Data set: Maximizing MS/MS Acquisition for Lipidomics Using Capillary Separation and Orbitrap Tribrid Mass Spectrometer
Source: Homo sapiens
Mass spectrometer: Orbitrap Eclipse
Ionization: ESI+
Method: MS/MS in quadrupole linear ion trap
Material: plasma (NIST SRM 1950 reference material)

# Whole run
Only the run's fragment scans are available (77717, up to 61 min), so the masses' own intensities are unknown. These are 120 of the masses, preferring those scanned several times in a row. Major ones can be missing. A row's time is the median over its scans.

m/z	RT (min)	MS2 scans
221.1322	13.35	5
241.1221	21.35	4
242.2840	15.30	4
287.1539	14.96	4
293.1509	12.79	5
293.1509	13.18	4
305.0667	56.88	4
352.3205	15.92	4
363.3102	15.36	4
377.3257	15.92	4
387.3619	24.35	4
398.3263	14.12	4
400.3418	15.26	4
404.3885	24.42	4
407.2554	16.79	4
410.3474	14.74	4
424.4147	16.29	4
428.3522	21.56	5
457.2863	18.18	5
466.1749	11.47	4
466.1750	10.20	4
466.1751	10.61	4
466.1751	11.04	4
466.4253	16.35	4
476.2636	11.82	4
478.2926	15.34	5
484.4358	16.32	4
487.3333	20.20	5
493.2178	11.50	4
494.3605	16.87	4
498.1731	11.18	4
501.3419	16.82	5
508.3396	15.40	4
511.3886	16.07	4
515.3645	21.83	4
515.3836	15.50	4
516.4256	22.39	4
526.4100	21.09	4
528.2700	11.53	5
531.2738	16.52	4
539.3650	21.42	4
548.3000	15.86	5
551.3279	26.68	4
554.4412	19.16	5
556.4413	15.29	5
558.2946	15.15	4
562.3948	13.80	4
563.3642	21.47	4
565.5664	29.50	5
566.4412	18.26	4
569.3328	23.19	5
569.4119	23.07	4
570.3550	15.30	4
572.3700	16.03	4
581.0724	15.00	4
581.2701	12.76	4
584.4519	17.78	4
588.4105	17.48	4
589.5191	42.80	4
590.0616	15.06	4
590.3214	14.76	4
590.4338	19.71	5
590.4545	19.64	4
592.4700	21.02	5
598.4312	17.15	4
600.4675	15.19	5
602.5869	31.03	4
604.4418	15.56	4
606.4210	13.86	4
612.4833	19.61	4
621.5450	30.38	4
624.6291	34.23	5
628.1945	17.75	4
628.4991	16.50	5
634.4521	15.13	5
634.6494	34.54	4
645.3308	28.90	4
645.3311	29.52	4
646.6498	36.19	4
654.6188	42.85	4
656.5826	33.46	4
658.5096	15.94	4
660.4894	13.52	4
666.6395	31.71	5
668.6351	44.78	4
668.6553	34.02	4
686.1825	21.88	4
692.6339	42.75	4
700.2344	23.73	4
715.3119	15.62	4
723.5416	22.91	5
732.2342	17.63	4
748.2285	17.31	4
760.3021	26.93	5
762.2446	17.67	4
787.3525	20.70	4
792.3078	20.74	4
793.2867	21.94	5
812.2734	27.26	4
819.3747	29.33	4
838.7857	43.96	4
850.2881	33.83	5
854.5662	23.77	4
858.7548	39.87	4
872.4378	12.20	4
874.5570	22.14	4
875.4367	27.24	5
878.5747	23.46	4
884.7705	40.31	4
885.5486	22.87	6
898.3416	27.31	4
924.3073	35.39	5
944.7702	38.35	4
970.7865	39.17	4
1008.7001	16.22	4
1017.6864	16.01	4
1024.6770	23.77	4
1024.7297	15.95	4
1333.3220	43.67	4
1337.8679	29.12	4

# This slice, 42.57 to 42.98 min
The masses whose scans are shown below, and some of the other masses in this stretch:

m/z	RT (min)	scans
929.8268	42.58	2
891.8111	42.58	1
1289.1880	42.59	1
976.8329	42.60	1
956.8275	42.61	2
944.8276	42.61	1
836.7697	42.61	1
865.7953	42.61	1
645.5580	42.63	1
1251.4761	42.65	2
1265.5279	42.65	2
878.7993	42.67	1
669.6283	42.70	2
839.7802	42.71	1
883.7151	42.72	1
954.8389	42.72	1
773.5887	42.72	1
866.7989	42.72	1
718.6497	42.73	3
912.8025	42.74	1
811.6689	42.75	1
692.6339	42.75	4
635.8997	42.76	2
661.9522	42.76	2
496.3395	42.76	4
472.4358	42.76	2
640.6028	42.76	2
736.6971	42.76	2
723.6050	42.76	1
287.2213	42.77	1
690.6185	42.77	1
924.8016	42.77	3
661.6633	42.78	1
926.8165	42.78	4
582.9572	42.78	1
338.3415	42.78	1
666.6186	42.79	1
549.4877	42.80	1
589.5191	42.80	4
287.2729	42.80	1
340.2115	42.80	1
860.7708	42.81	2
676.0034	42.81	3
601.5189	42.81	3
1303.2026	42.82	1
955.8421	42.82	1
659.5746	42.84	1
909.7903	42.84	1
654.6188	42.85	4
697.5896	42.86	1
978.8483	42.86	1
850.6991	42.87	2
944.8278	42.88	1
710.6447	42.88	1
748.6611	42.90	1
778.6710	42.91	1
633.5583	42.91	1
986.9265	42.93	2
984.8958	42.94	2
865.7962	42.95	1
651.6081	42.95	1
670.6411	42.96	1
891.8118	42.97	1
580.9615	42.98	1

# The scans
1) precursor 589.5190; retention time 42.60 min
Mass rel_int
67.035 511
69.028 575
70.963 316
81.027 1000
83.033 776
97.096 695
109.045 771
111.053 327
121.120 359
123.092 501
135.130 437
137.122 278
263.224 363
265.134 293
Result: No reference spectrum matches. No formula scored well.

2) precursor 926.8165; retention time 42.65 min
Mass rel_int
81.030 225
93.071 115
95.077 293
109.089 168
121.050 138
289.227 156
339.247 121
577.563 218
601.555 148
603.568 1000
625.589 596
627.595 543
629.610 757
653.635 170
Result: Composition C59H108NO6+; not identified further. Confidence 0.98. Class: Glycerolipids.
Peak formulas, by exact mass: 121.050 C4H9O4+ | 601.555 C40H73O3+ | 603.568 C40H75O3+ | 625.589 C43H77O2+ | 627.595 C42H77NO2+• | 629.610 C42H79NO2+•

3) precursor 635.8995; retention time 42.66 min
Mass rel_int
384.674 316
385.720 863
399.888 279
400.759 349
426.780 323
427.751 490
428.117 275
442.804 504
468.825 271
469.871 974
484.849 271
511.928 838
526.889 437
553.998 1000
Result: Likely inorganic or metal-containing ion. Confidence 0.65.

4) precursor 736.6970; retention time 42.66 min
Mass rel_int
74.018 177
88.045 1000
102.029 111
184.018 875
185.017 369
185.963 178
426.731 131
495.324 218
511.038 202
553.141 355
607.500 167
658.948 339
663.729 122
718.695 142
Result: Tentative composition C50H90NO2+. Some main peaks are unassigned, so the spectrum may be mixed.

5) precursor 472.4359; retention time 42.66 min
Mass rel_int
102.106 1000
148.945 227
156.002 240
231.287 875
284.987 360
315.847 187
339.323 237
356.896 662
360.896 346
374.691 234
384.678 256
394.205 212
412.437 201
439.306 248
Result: Tentative composition C28H58NO4+. Some main peaks are unassigned, so the spectrum may be mixed.

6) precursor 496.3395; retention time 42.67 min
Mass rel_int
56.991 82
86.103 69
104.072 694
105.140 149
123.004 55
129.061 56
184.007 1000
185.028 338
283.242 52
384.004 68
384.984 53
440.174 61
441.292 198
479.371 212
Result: Tentative composition C24H51NO7P+.

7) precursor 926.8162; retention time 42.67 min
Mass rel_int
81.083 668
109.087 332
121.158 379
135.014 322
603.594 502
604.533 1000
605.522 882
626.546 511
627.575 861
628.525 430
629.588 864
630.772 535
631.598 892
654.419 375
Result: Tentative composition C59H108NO6+.

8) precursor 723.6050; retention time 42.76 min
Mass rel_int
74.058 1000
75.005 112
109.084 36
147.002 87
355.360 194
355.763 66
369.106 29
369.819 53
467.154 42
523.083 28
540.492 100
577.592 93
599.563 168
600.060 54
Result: Composition C49H80NaO2+; not identified further. This ion alone may not settle the call. Some main peaks are unassigned, so the spectrum may be mixed.

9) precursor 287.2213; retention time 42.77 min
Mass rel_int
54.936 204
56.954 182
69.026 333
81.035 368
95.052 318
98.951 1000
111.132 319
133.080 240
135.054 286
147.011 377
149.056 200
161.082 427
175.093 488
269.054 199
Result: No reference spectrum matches. No formula scored well.

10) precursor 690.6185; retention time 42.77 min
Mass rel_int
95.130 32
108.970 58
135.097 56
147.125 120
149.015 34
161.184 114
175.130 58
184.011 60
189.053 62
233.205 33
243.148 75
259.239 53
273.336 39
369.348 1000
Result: cholesteryl ester; CE 20:4; C47H76O2; [M+NH4]+.

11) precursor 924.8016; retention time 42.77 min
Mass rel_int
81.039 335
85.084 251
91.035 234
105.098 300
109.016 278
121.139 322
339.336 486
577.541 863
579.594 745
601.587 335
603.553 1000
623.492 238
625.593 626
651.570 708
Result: Composition C59H106NO6+; not identified further.

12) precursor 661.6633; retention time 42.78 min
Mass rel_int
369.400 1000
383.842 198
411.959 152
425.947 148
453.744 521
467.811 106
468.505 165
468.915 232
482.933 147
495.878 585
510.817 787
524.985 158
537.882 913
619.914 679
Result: Likely inorganic or metal-containing ion. Confidence 0.65.

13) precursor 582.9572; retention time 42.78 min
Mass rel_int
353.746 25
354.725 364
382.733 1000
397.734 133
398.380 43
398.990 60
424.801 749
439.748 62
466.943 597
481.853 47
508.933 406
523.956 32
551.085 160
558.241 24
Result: Likely inorganic or metal-containing ion. Confidence 0.65.

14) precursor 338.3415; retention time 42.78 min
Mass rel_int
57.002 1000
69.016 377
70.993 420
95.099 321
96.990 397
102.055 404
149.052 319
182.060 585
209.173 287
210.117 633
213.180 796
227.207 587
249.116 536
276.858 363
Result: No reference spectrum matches. No formula scored well.

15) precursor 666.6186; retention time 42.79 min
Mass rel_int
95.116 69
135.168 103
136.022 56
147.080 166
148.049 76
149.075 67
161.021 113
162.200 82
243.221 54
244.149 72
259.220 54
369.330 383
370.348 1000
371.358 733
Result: Composition C45H80NO2+; not identified further. A better scan would help confirm this.

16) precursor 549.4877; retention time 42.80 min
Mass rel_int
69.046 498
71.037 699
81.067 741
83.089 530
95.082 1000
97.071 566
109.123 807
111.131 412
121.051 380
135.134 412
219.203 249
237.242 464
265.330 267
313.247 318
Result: Tentative composition C35H65O4+.

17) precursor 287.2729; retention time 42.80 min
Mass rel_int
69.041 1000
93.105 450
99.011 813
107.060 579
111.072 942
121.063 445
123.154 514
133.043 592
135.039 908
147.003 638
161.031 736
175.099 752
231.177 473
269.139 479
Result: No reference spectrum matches. No formula scored well.

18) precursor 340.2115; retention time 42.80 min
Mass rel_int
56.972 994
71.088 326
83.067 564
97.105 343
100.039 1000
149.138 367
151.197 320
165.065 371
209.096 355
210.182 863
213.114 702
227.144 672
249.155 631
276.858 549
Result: Tentative composition C18H30NO5+.

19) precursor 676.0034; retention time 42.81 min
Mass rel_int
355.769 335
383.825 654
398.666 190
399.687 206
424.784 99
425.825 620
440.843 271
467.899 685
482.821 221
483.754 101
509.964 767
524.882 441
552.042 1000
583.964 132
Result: Likely inorganic or metal-containing ion. Confidence 0.65.

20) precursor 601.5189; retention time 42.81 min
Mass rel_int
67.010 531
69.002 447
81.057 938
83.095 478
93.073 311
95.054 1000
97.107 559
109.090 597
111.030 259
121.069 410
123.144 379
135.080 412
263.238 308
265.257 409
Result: Tentative composition C39H69O4+.

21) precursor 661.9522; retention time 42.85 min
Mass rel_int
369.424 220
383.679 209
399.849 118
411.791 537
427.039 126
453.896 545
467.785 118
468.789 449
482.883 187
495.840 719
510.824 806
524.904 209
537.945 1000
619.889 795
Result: Likely inorganic or metal-containing ion. Confidence 0.65.

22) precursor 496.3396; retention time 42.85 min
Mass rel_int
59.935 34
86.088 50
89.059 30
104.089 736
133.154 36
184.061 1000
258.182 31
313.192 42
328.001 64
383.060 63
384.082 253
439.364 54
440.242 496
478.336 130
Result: Tentative composition C24H51NO7P+. A better scan would help confirm this.

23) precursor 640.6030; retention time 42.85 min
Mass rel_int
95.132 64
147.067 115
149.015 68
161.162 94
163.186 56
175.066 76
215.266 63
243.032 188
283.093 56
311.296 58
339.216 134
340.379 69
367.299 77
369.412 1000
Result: Tentative composition C43H78NO2+. A better scan would help confirm this.

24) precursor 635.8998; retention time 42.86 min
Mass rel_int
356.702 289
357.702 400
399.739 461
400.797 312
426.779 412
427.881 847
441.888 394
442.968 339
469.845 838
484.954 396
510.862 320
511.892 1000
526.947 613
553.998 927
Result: Likely inorganic or metal-containing ion. Confidence 0.65.

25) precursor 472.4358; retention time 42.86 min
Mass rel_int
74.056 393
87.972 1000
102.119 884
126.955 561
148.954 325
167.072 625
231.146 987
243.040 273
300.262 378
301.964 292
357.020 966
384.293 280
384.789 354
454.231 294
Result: Tentative composition C28H58NO4+. Some main peaks are unassigned, so the spectrum may be mixed.

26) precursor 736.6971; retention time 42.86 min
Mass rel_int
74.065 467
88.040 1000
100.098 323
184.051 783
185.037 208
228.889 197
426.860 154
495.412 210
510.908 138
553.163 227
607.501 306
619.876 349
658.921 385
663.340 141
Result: Tentative composition C50H90NO2+. Some main peaks are unassigned, so the spectrum may be mixed.

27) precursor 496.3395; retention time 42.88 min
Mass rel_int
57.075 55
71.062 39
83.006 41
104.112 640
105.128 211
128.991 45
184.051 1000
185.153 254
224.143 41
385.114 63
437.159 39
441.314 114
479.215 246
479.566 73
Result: Tentative composition C24H51NO7P+. Confidence 0.69. Class: Glycerophospholipids.
Peak formulas, by exact mass: 185.153 C11H21O2+ | 224.143 C16H18N+

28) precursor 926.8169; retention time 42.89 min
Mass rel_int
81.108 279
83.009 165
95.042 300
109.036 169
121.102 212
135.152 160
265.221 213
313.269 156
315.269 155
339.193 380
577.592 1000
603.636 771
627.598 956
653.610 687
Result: Composition C59H108NO6+; not identified further.

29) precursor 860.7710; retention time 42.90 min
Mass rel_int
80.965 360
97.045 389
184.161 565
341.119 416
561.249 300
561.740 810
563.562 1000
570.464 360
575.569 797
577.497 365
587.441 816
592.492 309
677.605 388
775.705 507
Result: Tentative composition C54H102NO6+.

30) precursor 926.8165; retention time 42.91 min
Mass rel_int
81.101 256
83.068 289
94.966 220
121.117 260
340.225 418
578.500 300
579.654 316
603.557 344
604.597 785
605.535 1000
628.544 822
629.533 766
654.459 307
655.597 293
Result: Composition C59H108NO6+; not identified further.

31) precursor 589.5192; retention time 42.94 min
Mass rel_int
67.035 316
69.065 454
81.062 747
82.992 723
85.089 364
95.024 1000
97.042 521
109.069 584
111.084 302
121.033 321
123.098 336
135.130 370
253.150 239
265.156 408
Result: Tentative composition C38H69O4+. Some main peaks are unassigned, so the spectrum may be mixed.

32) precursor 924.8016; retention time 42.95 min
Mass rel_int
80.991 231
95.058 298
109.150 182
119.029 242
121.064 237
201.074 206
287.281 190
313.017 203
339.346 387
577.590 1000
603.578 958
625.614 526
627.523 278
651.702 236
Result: Composition C59H106NO6+; not identified further.

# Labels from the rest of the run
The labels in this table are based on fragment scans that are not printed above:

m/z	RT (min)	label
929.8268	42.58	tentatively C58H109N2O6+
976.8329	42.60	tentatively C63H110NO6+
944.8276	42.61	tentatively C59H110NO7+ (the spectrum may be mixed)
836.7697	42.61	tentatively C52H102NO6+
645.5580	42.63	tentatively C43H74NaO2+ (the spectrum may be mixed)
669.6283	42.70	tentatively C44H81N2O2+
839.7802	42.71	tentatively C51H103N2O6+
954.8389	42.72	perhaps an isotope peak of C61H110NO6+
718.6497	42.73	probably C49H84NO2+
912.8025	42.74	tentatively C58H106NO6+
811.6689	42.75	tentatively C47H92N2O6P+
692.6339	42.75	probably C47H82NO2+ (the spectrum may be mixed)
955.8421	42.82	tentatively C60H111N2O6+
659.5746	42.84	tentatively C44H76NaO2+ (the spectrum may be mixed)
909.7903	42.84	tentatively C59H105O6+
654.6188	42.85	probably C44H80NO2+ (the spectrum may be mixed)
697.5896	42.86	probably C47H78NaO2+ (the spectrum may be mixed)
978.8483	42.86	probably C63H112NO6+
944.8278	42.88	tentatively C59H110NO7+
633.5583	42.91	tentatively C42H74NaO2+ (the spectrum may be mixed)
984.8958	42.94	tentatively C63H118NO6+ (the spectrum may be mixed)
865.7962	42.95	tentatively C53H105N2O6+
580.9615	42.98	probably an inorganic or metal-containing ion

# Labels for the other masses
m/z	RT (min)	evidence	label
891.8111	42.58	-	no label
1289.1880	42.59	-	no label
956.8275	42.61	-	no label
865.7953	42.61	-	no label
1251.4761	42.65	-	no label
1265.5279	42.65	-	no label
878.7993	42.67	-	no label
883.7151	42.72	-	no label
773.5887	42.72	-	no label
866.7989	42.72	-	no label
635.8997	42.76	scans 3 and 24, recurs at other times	probably an inorganic or metal-containing ion (perhaps background, or a peak's tail)
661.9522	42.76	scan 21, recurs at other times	probably an inorganic or metal-containing ion (perhaps background, or a peak's tail)
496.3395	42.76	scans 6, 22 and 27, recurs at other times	tentatively C24H51NO7P+ (perhaps background, or a peak's tail)
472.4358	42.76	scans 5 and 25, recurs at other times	tentatively C28H58NO4+ (the spectrum may be mixed) (perhaps background, or a peak's tail)
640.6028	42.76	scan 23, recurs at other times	tentatively C43H78NO2+ (perhaps background, or a peak's tail)
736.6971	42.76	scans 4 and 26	tentatively C50H90NO2+ (the spectrum may be mixed)
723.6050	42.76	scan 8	probably C49H80NaO2+ (the spectrum may be mixed)
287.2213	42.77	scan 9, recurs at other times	no label (perhaps background, or a peak's tail)
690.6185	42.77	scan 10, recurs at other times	CE 20:4, C47H76O2 [M+NH4]+ (perhaps background, or a peak's tail)
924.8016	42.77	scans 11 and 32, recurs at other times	probably C59H106NO6+ (perhaps background, or a peak's tail)
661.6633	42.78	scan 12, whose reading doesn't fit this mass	no label
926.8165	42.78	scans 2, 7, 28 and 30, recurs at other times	C59H108NO6+ (perhaps background, or a peak's tail)
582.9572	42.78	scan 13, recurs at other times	probably an inorganic or metal-containing ion (perhaps background, or a peak's tail)
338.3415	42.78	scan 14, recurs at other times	no label (perhaps background, or a peak's tail)
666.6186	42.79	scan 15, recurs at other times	probably C45H80NO2+ (perhaps background, or a peak's tail)
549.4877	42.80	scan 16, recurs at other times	tentatively C35H65O4+ (perhaps background, or a peak's tail)
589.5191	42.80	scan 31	tentatively C38H69O4+ (the spectrum may be mixed)
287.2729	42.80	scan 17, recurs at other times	no label (perhaps background, or a peak's tail)
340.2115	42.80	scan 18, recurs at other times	tentatively C18H30NO5+ (perhaps background, or a peak's tail)
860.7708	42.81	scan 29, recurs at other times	tentatively C54H102NO6+ (perhaps background, or a peak's tail)
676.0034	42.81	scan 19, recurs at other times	probably an inorganic or metal-containing ion (perhaps background, or a peak's tail)
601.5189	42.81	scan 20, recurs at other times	tentatively C39H69O4+ (perhaps background, or a peak's tail)
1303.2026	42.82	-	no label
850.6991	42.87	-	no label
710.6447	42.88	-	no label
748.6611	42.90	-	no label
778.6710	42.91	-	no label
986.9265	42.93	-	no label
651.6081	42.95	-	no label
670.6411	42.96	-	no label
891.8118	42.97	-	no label